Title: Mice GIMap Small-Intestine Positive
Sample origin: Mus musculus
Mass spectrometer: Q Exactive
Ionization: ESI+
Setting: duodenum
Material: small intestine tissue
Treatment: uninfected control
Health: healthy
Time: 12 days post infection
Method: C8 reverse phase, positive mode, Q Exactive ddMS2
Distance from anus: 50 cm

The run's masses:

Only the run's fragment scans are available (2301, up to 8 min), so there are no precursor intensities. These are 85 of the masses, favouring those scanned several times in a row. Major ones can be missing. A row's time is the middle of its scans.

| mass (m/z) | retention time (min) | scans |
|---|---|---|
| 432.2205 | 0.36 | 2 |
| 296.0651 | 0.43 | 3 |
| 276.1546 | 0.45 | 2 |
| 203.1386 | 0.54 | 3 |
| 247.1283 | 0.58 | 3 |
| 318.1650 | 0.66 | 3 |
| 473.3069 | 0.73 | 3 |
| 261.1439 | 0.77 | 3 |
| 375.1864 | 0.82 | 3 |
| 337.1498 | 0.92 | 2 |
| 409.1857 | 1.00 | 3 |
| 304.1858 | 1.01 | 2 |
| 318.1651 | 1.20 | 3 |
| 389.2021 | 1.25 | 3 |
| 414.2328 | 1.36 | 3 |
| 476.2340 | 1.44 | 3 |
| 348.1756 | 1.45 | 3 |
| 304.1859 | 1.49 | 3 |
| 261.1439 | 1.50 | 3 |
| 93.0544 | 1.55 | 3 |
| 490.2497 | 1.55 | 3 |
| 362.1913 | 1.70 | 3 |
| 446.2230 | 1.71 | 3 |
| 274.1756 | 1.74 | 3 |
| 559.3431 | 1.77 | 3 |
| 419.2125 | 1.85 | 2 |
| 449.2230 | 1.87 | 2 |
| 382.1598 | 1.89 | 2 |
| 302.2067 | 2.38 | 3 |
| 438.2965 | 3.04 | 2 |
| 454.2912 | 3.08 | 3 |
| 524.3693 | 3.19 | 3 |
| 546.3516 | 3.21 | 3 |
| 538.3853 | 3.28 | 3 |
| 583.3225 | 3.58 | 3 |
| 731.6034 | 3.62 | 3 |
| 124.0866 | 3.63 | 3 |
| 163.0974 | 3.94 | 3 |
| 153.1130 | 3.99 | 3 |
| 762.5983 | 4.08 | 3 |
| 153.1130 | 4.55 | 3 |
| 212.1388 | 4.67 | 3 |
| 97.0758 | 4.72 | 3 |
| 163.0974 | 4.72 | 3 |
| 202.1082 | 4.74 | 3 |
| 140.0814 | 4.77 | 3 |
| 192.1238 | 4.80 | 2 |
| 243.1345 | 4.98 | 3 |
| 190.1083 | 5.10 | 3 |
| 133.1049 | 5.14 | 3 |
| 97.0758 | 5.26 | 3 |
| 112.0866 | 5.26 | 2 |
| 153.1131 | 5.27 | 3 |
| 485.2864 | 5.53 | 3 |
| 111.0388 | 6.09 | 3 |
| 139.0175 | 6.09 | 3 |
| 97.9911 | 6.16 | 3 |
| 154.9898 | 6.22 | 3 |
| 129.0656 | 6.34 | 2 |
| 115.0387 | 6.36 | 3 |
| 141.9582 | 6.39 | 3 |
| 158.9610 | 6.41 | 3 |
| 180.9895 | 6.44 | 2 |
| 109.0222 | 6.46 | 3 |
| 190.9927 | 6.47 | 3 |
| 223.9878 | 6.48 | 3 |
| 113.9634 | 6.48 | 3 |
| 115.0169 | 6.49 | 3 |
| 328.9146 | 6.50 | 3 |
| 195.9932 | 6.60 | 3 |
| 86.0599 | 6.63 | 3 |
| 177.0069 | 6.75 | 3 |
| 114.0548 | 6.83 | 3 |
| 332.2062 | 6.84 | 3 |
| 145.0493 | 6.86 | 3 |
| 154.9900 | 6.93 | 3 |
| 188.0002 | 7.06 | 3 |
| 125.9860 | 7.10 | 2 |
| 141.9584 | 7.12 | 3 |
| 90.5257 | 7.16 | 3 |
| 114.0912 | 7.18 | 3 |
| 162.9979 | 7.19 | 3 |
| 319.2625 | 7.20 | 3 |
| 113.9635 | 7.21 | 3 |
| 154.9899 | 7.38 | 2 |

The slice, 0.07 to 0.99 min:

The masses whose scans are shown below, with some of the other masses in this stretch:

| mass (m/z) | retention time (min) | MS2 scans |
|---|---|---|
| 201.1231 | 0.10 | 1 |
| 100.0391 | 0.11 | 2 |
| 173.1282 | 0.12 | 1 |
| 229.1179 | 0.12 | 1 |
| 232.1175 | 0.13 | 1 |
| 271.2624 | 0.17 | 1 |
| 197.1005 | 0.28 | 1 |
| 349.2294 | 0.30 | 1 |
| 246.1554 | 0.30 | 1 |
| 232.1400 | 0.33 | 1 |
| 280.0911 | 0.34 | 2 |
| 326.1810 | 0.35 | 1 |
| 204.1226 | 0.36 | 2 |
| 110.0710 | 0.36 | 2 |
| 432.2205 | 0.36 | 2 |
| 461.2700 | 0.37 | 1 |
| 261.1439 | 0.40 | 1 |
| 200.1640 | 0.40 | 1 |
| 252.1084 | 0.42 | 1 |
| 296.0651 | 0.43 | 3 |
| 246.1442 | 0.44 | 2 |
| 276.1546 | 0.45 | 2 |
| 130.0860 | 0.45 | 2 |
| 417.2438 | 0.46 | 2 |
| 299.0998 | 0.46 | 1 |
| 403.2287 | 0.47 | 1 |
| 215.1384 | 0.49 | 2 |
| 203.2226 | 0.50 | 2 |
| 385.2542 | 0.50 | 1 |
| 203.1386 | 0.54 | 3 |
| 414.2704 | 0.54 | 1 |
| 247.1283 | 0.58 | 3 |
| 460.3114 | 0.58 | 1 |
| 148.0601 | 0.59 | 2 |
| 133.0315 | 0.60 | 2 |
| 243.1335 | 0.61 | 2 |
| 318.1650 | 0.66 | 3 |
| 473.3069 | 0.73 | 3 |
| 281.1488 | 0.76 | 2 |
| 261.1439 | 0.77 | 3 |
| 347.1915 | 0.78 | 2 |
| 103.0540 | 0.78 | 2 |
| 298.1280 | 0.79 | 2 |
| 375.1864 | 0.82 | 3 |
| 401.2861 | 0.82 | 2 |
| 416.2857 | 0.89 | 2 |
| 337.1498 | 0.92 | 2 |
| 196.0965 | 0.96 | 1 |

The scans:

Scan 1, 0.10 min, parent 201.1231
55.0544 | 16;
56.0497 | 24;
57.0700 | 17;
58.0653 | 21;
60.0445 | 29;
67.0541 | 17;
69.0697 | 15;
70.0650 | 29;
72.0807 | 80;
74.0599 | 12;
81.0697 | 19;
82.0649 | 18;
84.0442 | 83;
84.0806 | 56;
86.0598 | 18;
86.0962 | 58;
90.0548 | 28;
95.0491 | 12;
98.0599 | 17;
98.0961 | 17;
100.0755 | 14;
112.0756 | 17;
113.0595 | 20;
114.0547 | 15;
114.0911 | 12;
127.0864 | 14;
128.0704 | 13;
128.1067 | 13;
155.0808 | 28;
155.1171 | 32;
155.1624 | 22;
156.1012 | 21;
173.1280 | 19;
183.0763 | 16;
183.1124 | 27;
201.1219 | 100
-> Ion formula probably C9H17N2O3+. Confidence 0.76.
Fragment ions:
- m/z 55.0544 C4H7+
- m/z 56.0497 C3H6N+
- m/z 57.0700 C4H9+
- m/z 58.0653 C3H8N+
- m/z 60.0445 C2H6NO+
- m/z 67.0541 C5H7+
- m/z 69.0697 C5H9+
- m/z 70.0650 C4H8N+
- m/z 72.0807 C4H10N+
- m/z 74.0599 C3H8NO+
- m/z 81.0697 C6H9+
- m/z 82.0649 C5H8N+
- m/z 84.0442 C4H6NO+
- m/z 84.0806 C5H10N+
- m/z 86.0598 C4H8NO+
- m/z 86.0962 C5H12N+
- m/z 90.0548 C3H8NO2+
- m/z 95.0491 C6H7O+
- m/z 98.0599 C5H8NO+
- m/z 98.0961 C6H12N+
- m/z 100.0755 C5H10NO+
- m/z 112.0756 C6H10NO+ (C3H7NO2 lost)
- m/z 113.0595 C6H9O2+ (C3H8N2O lost)
- m/z 114.0547 C5H8NO2+ (C4H9NO lost)
- m/z 114.0911 C6H12NO+ (C3H5NO2 lost)
- m/z 127.0864 C6H11N2O+ (C3H6O2 lost)
- m/z 128.0704 C6H10NO2+ (C3H7NO lost)
- m/z 128.1067 C7H14NO+ (C2H3NO2 lost)
- m/z 155.0808 C7H11N2O2+ (C2H6O lost)
- m/z 155.1171 C8H15N2O+ (CH2O2 lost)
- m/z 156.1012 C8H14NO2+ (CH3NO lost)
- m/z 173.1280 C8H17N2O2+ (CO lost)
- m/z 183.1124 C9H15N2O2+ (H2O lost)
- m/z 201.1219 C9H17N2O3+ precursor

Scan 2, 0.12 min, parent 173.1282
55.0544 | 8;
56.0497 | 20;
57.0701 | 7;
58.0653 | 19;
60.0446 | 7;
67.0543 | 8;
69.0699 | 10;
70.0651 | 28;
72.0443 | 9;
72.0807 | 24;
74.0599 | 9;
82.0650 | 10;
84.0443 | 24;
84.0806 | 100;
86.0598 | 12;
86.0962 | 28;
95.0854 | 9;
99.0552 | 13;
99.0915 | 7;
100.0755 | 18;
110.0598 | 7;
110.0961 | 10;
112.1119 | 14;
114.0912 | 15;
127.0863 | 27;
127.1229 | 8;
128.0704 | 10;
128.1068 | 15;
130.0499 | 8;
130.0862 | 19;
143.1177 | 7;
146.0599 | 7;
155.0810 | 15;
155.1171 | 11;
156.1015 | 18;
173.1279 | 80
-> Composition C8H17N2O2+; not identified further. Confidence 0.99.
Fragment ions:
- m/z 55.0544 C4H7+
- m/z 56.0497 C3H6N+
- m/z 57.0701 C4H9+
- m/z 58.0653 C3H8N+
- m/z 60.0446 C2H6NO+
- m/z 67.0543 C5H7+
- m/z 69.0699 C5H9+
- m/z 70.0651 C4H8N+
- m/z 72.0443 C3H6NO+
- m/z 72.0807 C4H10N+
- m/z 74.0599 C3H8NO+ (C5H9NO lost)
- m/z 82.0650 C5H8N+ (C3H9NO2 lost)
- m/z 84.0443 C4H6NO+ (C4H11NO lost)
- m/z 84.0806 C5H10N+ (C3H7NO2 lost)
- m/z 86.0598 C4H8NO+ (C4H9NO lost)
- m/z 86.0962 C5H12N+ (C3H5NO2 lost)
- m/z 95.0854 C7H11+ (CH6N2O2 lost)
- m/z 99.0552 C4H7N2O+ (C4H10O lost)
- m/z 99.0915 C5H11N2+ (C3H6O2 lost)
- m/z 100.0755 C5H10NO+ (C3H7NO lost)
- m/z 110.0598 C6H8NO+
- m/z 110.0961 C7H12N+ (CH5NO2 lost)
- m/z 112.1119 C7H14N+ (CH3NO2 lost)
- m/z 114.0912 C6H12NO+ (C2H5NO lost)
- m/z 127.0863 C6H11N2O+ (C2H6O lost)
- m/z 127.1229 C7H15N2+ (CH2O2 lost)
- m/z 128.0704 C6H10NO2+ (C2H7N lost)
- m/z 128.1068 C7H14NO+ (CH3NO lost)
- m/z 130.0862 C6H12NO2+ (C2H5N lost)
- m/z 143.1177 C7H15N2O+ (CH2O lost)
- m/z 155.1171 C8H15N2O+ (H2O lost)
- m/z 156.1015 C8H14NO2+ (NH3 lost)
- m/z 173.1279 C8H17N2O2+ precursor

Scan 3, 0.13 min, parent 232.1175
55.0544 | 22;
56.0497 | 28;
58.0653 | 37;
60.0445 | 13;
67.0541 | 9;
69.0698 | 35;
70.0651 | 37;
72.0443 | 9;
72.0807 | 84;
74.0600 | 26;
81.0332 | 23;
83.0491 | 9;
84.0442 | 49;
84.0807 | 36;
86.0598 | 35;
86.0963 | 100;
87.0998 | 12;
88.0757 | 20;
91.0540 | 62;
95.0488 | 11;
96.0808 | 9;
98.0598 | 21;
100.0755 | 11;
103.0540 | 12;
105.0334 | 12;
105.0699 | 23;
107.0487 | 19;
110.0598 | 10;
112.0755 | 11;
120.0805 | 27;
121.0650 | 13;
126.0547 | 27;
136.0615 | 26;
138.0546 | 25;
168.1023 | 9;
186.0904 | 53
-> C10H18NO5+; most likely C10H17NO5 as [M+H]+. No structure assigned. Confidence 0.82. Class: Carboxylic acids and derivatives.
Fragment ions:
- m/z 55.0544 C4H7+
- m/z 56.0497 C3H6N+
- m/z 58.0653 C3H8N+
- m/z 60.0445 C2H6NO+
- m/z 67.0541 C5H7+
- m/z 69.0698 C5H9+
- m/z 70.0651 C4H8N+
- m/z 72.0443 C3H6NO+
- m/z 72.0807 C4H10N+
- m/z 74.0600 C3H8NO+
- m/z 81.0332 C5H5O+
- m/z 83.0491 C5H7O+
- m/z 84.0442 C4H6NO+
- m/z 84.0807 C5H10N+
- m/z 86.0598 C4H8NO+
- m/z 86.0963 C5H12N+
- m/z 88.0757 C4H10NO+
- m/z 91.0540 C7H7+
- m/z 95.0488 C6H7O+
- m/z 96.0808 C6H10N+
- m/z 98.0598 C5H8NO+
- m/z 100.0755 C5H10NO+
- m/z 103.0540 C8H7+
- m/z 105.0334 C7H5O+
- m/z 105.0699 C8H9+
- m/z 107.0487 C7H7O+
- m/z 110.0598 C6H8NO+
- m/z 112.0755 C6H10NO+
- m/z 120.0805 C8H10N+
- m/z 121.0650 C8H9O+
- m/z 126.0547 C6H8NO2+
- m/z 138.0546 C7H8NO2+
- m/z 168.1023 C9H14NO2+ (CH2O2 + H2O lost)

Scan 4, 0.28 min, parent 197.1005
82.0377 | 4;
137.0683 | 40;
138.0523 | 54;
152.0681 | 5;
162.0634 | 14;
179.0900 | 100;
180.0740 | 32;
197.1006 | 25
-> C6H14N4O2, seen as [M+Na]+. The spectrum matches Arginine, NC(N)=NCCCC(N)C(=O)O (MSI level 2). No standard was run, so an isomer is possible.
Fragment ions:
- m/z 137.0683 C5H10N2NaO+ (CH4N2O lost)
- m/z 138.0523 C5H9NNaO2+ (CH5N3 lost)
- m/z 179.0900 C6H12N4NaO+ (H2O lost)
- m/z 180.0740 C6H11N3NaO2+ (NH3 lost)
- m/z 197.1006 C6H14N4NaO2+ precursor

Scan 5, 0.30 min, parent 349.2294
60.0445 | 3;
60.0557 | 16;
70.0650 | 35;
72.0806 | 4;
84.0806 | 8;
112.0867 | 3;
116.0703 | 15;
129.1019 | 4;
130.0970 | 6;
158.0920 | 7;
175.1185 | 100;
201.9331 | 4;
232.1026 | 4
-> Appears at about the same time as scan 4, and together they fit one molecule, C6H14N4O2, as [M+Na]+ there and [2M+H]+ here. The ion is then C12H29N8O4+.
Fragment ions:
- m/z 70.0650 C4H8N+
- m/z 72.0806 C4H10N+
- m/z 84.0806 C5H10N+
- m/z 116.0703 C5H10NO2+
- m/z 130.0970 C5H12N3O+
- m/z 158.0920 C6H12N3O2+
- m/z 175.1185 C6H15N4O2+
- m/z 232.1026 C7H14N5O4+

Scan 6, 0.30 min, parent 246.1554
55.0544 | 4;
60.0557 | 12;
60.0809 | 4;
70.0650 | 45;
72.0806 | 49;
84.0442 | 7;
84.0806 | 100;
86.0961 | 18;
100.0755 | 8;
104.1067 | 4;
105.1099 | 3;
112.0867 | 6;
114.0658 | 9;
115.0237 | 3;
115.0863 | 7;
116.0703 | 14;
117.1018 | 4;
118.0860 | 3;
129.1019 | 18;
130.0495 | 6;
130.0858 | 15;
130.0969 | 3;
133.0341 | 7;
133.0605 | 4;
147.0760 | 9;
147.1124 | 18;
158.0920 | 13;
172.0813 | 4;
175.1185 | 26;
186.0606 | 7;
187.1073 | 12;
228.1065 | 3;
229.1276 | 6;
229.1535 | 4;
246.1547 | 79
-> C9H20N5O3+; most likely C9H19N5O3 as [M+H]+. No structure assigned. Confidence 0.95.
Ranked candidates for C9H19N5O3 [M+H]+:
- alanylarginine, CC(N)C(=O)NC(CCCN=C(N)N)C(=O)O, p=22%
- Arginylalanine, CC(NC(=O)C(N)CCCNC(=N)N)C(=O)O, p=13%
- not listed, p=65%
Fragment ions:
- m/z 55.0544 C4H7+
- m/z 60.0809 C3H10N+
- m/z 70.0650 C4H8N+
- m/z 72.0806 C4H10N+
- m/z 84.0442 C4H6NO+
- m/z 84.0806 C5H10N+
- m/z 86.0961 C5H12N+
- m/z 100.0755 C5H10NO+
- m/z 112.0867 C5H10N3+
- m/z 114.0658 C4H8N3O+
- m/z 115.0863 C5H11N2O+
- m/z 116.0703 C5H10NO2+
- m/z 117.1018 C5H13N2O+
- m/z 129.1019 C6H13N2O+
- m/z 130.0495 C5H8NO3+
- m/z 130.0858 C6H12NO2+
- m/z 147.0760 C5H11N2O3+ (C4H9N3 lost)
- m/z 147.1124 C6H15N2O2+ (C3H5N3O lost)
- m/z 158.0920 C6H12N3O2+ (C3H8N2O lost)
- m/z 175.1185 C6H15N4O2+ (C3H5NO lost)
- m/z 187.1073 C8H15N2O3+ (CH5N3 lost)
- m/z 246.1547 C9H20N5O3+ precursor

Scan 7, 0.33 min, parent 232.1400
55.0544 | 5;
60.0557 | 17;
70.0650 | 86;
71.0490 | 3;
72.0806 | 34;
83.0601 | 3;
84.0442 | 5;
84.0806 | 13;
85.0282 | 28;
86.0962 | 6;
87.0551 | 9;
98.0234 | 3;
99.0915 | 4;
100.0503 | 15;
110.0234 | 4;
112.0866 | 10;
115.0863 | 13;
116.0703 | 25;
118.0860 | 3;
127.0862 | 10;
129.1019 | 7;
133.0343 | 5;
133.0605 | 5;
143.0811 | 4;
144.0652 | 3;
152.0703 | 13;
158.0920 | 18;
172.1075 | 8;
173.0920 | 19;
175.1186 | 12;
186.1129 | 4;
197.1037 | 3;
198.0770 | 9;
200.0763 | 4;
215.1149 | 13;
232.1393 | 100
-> C8H18N5O3+; most likely C8H17N5O3 as [M+H]+. No structure assigned. Confidence 0.96. Class: Carboxylic acids and derivatives.
Ranked candidates for C8H17N5O3 [M+H]+:
- Gly-Arg, N=C(N)NCCCC(NC(=O)CN)C(=O)O, p=47%
- Arginylglycine, N=C(N)NCCCC(N)C(=O)NCC(=O)O, p=4%
- not listed, p=49%
Fragment ions:
- m/z 55.0544 C4H7+
- m/z 70.0650 C4H8N+
- m/z 72.0806 C4H10N+
- m/z 84.0442 C4H6NO+
- m/z 84.0806 C5H10N+
- m/z 85.0282 C4H5O2+
- m/z 86.0962 C5H12N+
- m/z 87.0551 C3H7N2O+
- m/z 99.0915 C5H11N2+
- m/z 100.0503 C3H6N3O+
- m/z 110.0234 C5H4NO2+
- m/z 112.0866 C5H10N3+
- m/z 115.0863 C5H11N2O+
- m/z 116.0703 C5H10NO2+
- m/z 127.0862 C6H11N2O+
- m/z 129.1019 C6H13N2O+
- m/z 133.0605 C4H9N2O3+ (C4H9N3 lost)
- m/z 143.0811 C6H11N2O2+ (C2H7N3O lost)
- m/z 158.0920 C6H12N3O2+ (C2H6N2O lost)
- m/z 172.1075 C7H14N3O2+ (CH4N2O lost)
- m/z 173.0920 C7H13N2O3+ (CH5N3 lost)
- m/z 175.1186 C6H15N4O2+ (C2H3NO lost)
- m/z 232.1393 C8H18N5O3+ precursor

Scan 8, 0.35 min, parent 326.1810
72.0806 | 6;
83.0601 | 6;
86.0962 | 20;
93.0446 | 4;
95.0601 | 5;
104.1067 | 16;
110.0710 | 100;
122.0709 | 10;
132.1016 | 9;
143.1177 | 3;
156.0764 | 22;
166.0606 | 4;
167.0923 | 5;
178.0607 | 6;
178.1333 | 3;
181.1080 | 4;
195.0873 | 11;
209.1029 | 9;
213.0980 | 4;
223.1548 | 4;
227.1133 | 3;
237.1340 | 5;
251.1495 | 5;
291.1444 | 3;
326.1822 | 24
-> C14H24N5O4+; most likely C14H23N5O4 as [M+H]+. No structure assigned. Confidence 0.73.
Fragment ions:
- m/z 72.0806 C4H10N+
- m/z 83.0601 C4H7N2+
- m/z 86.0962 C5H12N+
- m/z 93.0446 C5H5N2+
- m/z 95.0601 C5H7N2+
- m/z 104.1067 C5H14NO+
- m/z 110.0710 C5H8N3+
- m/z 122.0709 C6H8N3+
- m/z 132.1016 C6H14NO2+
- m/z 156.0764 C6H10N3O2+
- m/z 166.0606 C7H8N3O2+
- m/z 167.0923 C7H11N4O+
- m/z 178.0607 C8H8N3O2+
- m/z 195.0873 C8H11N4O2+
- m/z 209.1029 C9H13N4O2+
- m/z 223.1548 C11H19N4O+
- m/z 237.1340 C11H17N4O2+ (C3H7NO2 lost)
- m/z 251.1495 C12H19N4O2+ (C2H5NO2 lost)
- m/z 326.1822 C14H24N5O4+ precursor

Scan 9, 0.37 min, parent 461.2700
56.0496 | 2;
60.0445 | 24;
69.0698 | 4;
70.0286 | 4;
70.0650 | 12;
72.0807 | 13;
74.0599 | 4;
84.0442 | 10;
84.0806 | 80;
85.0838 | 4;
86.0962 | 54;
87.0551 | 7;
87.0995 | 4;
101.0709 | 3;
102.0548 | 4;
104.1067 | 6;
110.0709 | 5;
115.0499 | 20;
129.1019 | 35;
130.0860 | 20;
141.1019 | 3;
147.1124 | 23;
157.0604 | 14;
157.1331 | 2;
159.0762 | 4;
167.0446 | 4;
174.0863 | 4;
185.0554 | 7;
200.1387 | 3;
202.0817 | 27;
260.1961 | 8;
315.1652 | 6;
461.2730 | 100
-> C19H37N6O7+; most likely C19H36N6O7 as [M+H]+. No structure assigned. Confidence 0.94. Class: Polypeptides.
Fragment ions:
- m/z 60.0445 C2H6NO+
- m/z 69.0698 C5H9+
- m/z 70.0286 C3H4NO+
- m/z 70.0650 C4H8N+
- m/z 72.0807 C4H10N+
- m/z 74.0599 C3H8NO+
- m/z 84.0442 C4H6NO+
- m/z 84.0806 C5H10N+
- m/z 86.0962 C5H12N+
- m/z 87.0551 C3H7N2O+
- m/z 102.0548 C4H8NO2+
- m/z 104.1067 C5H14NO+
- m/z 110.0709 C5H8N3+
- m/z 115.0499 C4H7N2O2+
- m/z 129.1019 C6H13N2O+
- m/z 130.0860 C6H12NO2+
- m/z 147.1124 C6H15N2O2+
- m/z 157.0604 C6H9N2O3+
- m/z 159.0762 C6H11N2O3+
- m/z 167.0446 C7H7N2O3+
- m/z 174.0863 C6H12N3O3+
- m/z 185.0554 C7H9N2O4+
- m/z 202.0817 C7H12N3O4+
- m/z 260.1961 C12H26N3O3+
- m/z 315.1652 C13H23N4O5+
- m/z 461.2730 C19H37N6O7+ precursor

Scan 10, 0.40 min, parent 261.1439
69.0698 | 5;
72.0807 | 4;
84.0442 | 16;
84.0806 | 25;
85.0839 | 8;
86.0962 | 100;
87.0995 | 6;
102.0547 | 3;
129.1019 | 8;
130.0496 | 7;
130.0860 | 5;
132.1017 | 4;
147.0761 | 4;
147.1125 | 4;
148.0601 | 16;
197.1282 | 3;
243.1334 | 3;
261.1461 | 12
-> [M+H]+ of C11H20N2O5. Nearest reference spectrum Leu-Glu, CC(C)CC(N)C(=O)NC(CCC(=O)O)C(=O)O; the fit is partial, so an isomer is as likely. Belongs to Carboxylic acids and derivatives.
Fragment ions:
- m/z 69.0698 C5H9+
- m/z 72.0807 C4H10N+
- m/z 84.0442 C4H6NO+
- m/z 84.0806 C5H10N+
- m/z 86.0962 C5H12N+
- m/z 102.0547 C4H8NO2+
- m/z 129.1019 C6H13N2O+
- m/z 130.0496 C5H8NO3+
- m/z 130.0860 C6H12NO2+
- m/z 147.0761 C5H11N2O3+
- m/z 147.1125 C6H15N2O2+
- m/z 148.0601 C5H10NO4+
- m/z 243.1334 C11H19N2O4+ (H2O lost)
- m/z 261.1461 C11H21N2O5+ precursor

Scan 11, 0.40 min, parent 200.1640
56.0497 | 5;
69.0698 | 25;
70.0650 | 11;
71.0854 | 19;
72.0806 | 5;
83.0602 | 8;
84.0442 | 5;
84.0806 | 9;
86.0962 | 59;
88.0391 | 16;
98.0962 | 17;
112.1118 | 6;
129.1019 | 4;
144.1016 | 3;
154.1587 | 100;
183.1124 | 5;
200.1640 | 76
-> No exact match. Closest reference: 2-methyl-2-(piperidin-1-yl)propanoic acid, CC(C)(C(=O)O)N1CCCCC1 ([M+H]+ 172.1332), shifted by +28.0313 (+C2H4). That gives C11H21NO2 ([M+H]+). The link is tentative.
Fragment ions:
- m/z 56.0497 C3H6N+
- m/z 69.0698 C5H9+
- m/z 70.0650 C4H8N+
- m/z 72.0806 C4H10N+
- m/z 84.0806 C5H10N+
- m/z 86.0962 C5H12N+
- m/z 98.0962 C6H12N+
- m/z 112.1118 C7H14N+ (C4H8O2 lost)
- m/z 154.1587 C10H20N+ (CH2O2 lost)
- m/z 200.1640 C11H22NO2+ precursor

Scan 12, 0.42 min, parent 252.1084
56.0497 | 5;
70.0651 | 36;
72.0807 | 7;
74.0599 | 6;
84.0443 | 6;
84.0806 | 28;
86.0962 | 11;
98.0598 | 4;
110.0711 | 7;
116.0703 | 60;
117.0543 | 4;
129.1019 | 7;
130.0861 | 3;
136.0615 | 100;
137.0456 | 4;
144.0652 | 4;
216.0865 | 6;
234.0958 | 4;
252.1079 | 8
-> C10H14N5O3+; most likely C10H13N5O3 as [M+H]+. No structure assigned. Confidence 0.91.
Fragment ions:
- m/z 56.0497 C3H6N+
- m/z 70.0651 C4H8N+
- m/z 72.0807 C4H10N+
- m/z 74.0599 C3H8NO+
- m/z 84.0443 C4H6NO+
- m/z 84.0806 C5H10N+
- m/z 98.0598 C5H8NO+
- m/z 110.0711 C5H8N3+
- m/z 116.0703 C5H10NO2+
- m/z 117.0543 C5H9O3+
- m/z 136.0615 C5H6N5+
- m/z 137.0456 C5H5N4O+
- m/z 216.0865 C10H10N5O+ (2 H2O lost)
- m/z 252.1079 C10H14N5O3+ precursor

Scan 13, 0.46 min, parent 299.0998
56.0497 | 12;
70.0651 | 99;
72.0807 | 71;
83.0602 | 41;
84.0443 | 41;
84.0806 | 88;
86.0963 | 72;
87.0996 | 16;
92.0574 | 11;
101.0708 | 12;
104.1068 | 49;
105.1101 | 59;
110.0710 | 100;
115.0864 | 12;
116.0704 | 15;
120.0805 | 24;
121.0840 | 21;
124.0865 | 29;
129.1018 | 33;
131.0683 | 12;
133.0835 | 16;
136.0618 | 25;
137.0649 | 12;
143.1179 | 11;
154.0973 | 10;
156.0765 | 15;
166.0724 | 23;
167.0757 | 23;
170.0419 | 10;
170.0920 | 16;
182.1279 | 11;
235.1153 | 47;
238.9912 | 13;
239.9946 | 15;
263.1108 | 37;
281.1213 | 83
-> Appears at about the same time as scan 10, and the two masses fit one molecule, C11H20N2O5, as [M+H]+ there and [M+K]+ here. From this scan alone: Ion formula probably C14H16N2NaO4+. This ion alone may not settle the call.

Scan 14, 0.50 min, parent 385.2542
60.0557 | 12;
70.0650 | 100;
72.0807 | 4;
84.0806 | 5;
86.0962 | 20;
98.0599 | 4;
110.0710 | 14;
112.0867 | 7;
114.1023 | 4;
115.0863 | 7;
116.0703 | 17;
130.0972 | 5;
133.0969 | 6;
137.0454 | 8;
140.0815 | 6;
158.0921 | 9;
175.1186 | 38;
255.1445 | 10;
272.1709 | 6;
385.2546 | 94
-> C17H33N6O4+; most likely C17H32N6O4 as [M+H]+. No structure assigned. Confidence 1.00. Class: Polypeptides.
Ranked candidates for C17H32N6O4 [M+H]+:
- leucylprolylarginine, CC(C)CC(N)C(=O)N1CCCC1C(=O)NC(CCCN=C(N)N)C(=O)O, p=18%
- Ile-Pro-Arg, CCC(C)C(N)C(=O)N1CCCC1C(=O)NC(CCCN=C(N)N)C(=O)O, p=12%
- not listed, p=70%
Fragment ions:
- m/z 70.0650 C4H8N+
- m/z 72.0807 C4H10N+
- m/z 84.0806 C5H10N+
- m/z 86.0962 C5H12N+
- m/z 110.0710 C5H8N3+
- m/z 112.0867 C5H10N3+
- m/z 114.1023 C5H12N3+
- m/z 115.0863 C5H11N2O+
- m/z 116.0703 C5H10NO2+
- m/z 130.0972 C5H12N3O+
- m/z 133.0969 C5H13N2O2+
- m/z 137.0454 C5H5N4O+
- m/z 140.0815 C6H10N3O+
- m/z 158.0921 C6H12N3O2+
- m/z 175.1186 C6H15N4O2+
- m/z 255.1445 C11H19N4O3+
- m/z 272.1709 C11H22N5O3+
- m/z 385.2546 C17H33N6O4+ precursor

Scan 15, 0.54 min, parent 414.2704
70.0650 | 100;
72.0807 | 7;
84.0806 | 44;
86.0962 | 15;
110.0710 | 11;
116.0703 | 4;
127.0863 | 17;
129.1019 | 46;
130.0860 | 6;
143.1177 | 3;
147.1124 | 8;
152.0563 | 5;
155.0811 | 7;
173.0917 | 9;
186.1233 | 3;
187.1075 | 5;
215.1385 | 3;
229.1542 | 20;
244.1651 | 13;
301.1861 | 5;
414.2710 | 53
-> C19H36N5O5+; most likely C19H35N5O5 as [M+H]+. No structure assigned. Confidence 0.97. Class: Polypeptides.
Ranked candidates for C19H35N5O5 [M+H]+:
- CC(C)CC(N)C(=O)NCC(=O)N1CCCC1C(=O)NC(CCCCN)C(=O)O (in silico), p=13%
- CCC(C)C(N)C(=O)NCC(=O)N1CCCC1C(=O)NC(CCCCN)C(=O)O (in silico), p=6%
- not listed, p=81%
Fragment ions:
- m/z 70.0650 C4H8N+
- m/z 72.0807 C4H10N+
- m/z 84.0806 C5H10N+
- m/z 86.0962 C5H12N+
- m/z 110.0710 C5H8N3+
- m/z 116.0703 C5H10NO2+
- m/z 127.0863 C6H11N2O+
- m/z 129.1019 C6H13N2O+
- m/z 130.0860 C6H12NO2+
- m/z 147.1124 C6H15N2O2+
- m/z 152.0563 C5H6N5O+
- m/z 155.0811 C7H11N2O2+
- m/z 173.0917 C7H13N2O3+
- m/z 187.1075 C8H15N2O3+
- m/z 229.1542 C11H21N2O3+
- m/z 244.1651 C11H22N3O3+
- m/z 301.1861 C13H25N4O4+
- m/z 414.2710 C19H36N5O5+ precursor

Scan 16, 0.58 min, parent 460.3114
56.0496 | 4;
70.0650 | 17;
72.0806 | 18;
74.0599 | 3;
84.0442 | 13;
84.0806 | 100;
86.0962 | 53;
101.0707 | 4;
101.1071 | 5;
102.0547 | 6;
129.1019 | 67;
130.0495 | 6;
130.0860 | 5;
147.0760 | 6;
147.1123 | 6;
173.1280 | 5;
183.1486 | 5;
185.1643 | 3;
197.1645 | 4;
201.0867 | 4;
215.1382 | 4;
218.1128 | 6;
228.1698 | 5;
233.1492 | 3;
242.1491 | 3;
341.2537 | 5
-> C21H42N5O6+; most likely C21H41N5O6 as [M+H]+. No structure assigned. Confidence 0.95.
Ranked candidates for C21H41N5O6 [M+H]+:
- CC(C)CC(NC(=O)C(NC(=O)C(N)CCCCN)C(C)C)C(=O)NC(C(=O)O)C(C)O (in silico), p=8%
- CCC(C)C(NC(=O)C(NC(=O)C(N)CCCCN)C(C)C)C(=O)NC(C(=O)O)C(C)O (in silico), p=3%
- not listed, p=89%
Fragment ions:
- m/z 56.0496 C3H6N+
- m/z 70.0650 C4H8N+
- m/z 72.0806 C4H10N+
- m/z 84.0442 C4H6NO+
- m/z 84.0806 C5H10N+
- m/z 86.0962 C5H12N+
- m/z 101.1071 C5H13N2+
- m/z 102.0547 C4H8NO2+
- m/z 129.1019 C6H13N2O+
- m/z 130.0495 C5H8NO3+
- m/z 130.0860 C6H12NO2+
- m/z 147.0760 C5H11N2O3+
- m/z 147.1123 C6H15N2O2+
- m/z 173.1280 C8H17N2O2+
- m/z 183.1486 C10H19N2O+
- m/z 197.1645 C11H21N2O+
- m/z 201.0867 C8H13N2O4+
- m/z 218.1128 C8H16N3O4+
- m/z 228.1698 C11H22N3O2+
- m/z 341.2537 C17H33N4O3+

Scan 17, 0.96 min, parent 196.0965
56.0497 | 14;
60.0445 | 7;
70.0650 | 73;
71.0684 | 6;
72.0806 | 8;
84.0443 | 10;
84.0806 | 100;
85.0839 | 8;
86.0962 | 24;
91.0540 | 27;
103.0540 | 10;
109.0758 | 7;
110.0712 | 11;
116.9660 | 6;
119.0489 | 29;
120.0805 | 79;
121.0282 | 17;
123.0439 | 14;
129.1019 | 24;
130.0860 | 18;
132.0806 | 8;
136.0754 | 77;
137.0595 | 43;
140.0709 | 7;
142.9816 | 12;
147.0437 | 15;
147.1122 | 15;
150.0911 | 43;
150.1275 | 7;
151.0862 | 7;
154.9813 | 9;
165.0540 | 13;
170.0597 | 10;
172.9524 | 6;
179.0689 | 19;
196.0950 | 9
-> Composition C10H14NO3+; not identified further. Confidence 0.98.
Fragment ions:
- m/z 56.0497 C3H6N+
- m/z 60.0445 C2H6NO+
- m/z 70.0650 C4H8N+
- m/z 72.0806 C4H10N+
- m/z 84.0443 C4H6NO+
- m/z 84.0806 C5H10N+
- m/z 91.0540 C7H7+
- m/z 103.0540 C8H7+ (C2H7NO3 lost)
- m/z 119.0489 C8H7O+ (C2H7NO2 lost)
- m/z 120.0805 C8H10N+ (C2H4O3 lost)
- m/z 121.0282 C7H5O2+ (C3H9NO lost)
- m/z 123.0439 C7H7O2+ (C3H7NO lost)
- m/z 130.0860 C6H12NO2+ (C4H2O lost)
- m/z 132.0806 C9H10N+ (CH2O2 + H2O lost)
- m/z 136.0754 C8H10NO+ (C2H4O2 lost)
- m/z 137.0595 C8H9O2+ (C2H5NO lost)
- m/z 140.0709 C7H10NO2+ (C3H4O lost)
- m/z 147.0437 C9H7O2+
- m/z 150.0911 C9H12NO+ (CH2O2 lost)
- m/z 165.0540 C9H9O3+ (CH5N lost)
- m/z 179.0689 C10H11O3+ (NH3 lost)
- m/z 196.0950 C10H14NO3+ precursor

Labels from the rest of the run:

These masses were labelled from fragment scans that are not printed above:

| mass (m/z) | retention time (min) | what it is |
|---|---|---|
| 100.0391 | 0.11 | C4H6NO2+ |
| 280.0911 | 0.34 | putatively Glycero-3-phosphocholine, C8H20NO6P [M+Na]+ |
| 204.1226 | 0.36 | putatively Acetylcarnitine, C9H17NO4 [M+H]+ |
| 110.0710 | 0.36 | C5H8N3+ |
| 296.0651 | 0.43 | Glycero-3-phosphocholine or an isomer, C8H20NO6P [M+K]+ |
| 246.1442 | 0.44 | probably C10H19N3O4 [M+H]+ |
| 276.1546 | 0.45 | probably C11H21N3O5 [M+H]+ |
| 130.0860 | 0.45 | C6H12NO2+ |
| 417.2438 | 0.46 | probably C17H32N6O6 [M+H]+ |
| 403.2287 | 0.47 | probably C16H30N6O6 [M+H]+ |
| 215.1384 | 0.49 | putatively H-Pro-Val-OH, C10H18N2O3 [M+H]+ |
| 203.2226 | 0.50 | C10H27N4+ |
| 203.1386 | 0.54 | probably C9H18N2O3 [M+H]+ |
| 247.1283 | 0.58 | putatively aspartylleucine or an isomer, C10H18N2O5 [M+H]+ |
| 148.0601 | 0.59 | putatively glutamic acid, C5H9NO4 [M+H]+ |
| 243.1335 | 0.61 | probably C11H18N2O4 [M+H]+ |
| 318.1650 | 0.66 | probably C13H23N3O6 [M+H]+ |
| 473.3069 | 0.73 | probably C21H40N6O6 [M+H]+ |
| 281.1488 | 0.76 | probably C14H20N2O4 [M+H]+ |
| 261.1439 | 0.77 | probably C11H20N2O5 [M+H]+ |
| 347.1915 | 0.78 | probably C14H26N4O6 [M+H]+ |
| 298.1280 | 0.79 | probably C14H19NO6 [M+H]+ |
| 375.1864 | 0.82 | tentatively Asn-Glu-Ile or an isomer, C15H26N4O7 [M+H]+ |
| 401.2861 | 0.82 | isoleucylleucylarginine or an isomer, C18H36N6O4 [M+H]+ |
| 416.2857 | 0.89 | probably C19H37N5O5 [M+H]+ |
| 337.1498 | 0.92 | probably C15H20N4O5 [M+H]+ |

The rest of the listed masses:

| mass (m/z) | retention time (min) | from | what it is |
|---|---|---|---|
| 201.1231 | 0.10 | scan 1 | tentatively C9H17N2O3+ |
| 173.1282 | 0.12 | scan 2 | C8H17N2O2+ |
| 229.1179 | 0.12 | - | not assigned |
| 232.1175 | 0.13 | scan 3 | probably C10H17NO5 [M+H]+ |
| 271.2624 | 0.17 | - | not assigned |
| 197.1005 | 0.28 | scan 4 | putatively Arginine, C6H14N4O2 [M+Na]+ |
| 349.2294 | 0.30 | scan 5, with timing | probably [2M+H]+ of the molecule that gives 197.1005 (putatively Arginine) |
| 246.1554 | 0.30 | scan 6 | probably C9H19N5O3 [M+H]+ |
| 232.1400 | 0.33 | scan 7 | probably C8H17N5O3 [M+H]+ |
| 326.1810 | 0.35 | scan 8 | probably C14H23N5O4 [M+H]+ |
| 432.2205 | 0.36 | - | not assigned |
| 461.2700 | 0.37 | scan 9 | probably C19H36N6O7 [M+H]+ |
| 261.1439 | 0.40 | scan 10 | tentatively Leu-Glu or an isomer, C11H20N2O5 [M+H]+ |
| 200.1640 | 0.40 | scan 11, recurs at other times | probably C11H21NO2 [M+H]+ (perhaps background, or a peak's tail) |
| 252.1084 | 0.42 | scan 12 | probably C10H13N5O3 [M+H]+ |
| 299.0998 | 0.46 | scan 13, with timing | tentatively C14H16N2NaO4+, though it may just be [M+K]+ of the molecule that gives 261.1439 (tentatively Leu-Glu or an isomer) |
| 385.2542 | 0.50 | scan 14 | probably C17H32N6O4 [M+H]+ |
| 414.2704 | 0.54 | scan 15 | probably C19H35N5O5 [M+H]+ |
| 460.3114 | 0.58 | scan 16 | probably C21H41N5O6 [M+H]+ |
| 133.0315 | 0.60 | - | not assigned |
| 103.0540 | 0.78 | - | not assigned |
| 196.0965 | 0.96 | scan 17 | C10H14NO3+ |

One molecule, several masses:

- At 0.28 min, 2 masses probably come from one molecule, putatively Arginine (C6H14N4O2): 197.1005 [M+Na]+ and 349.2294 [2M+H]+.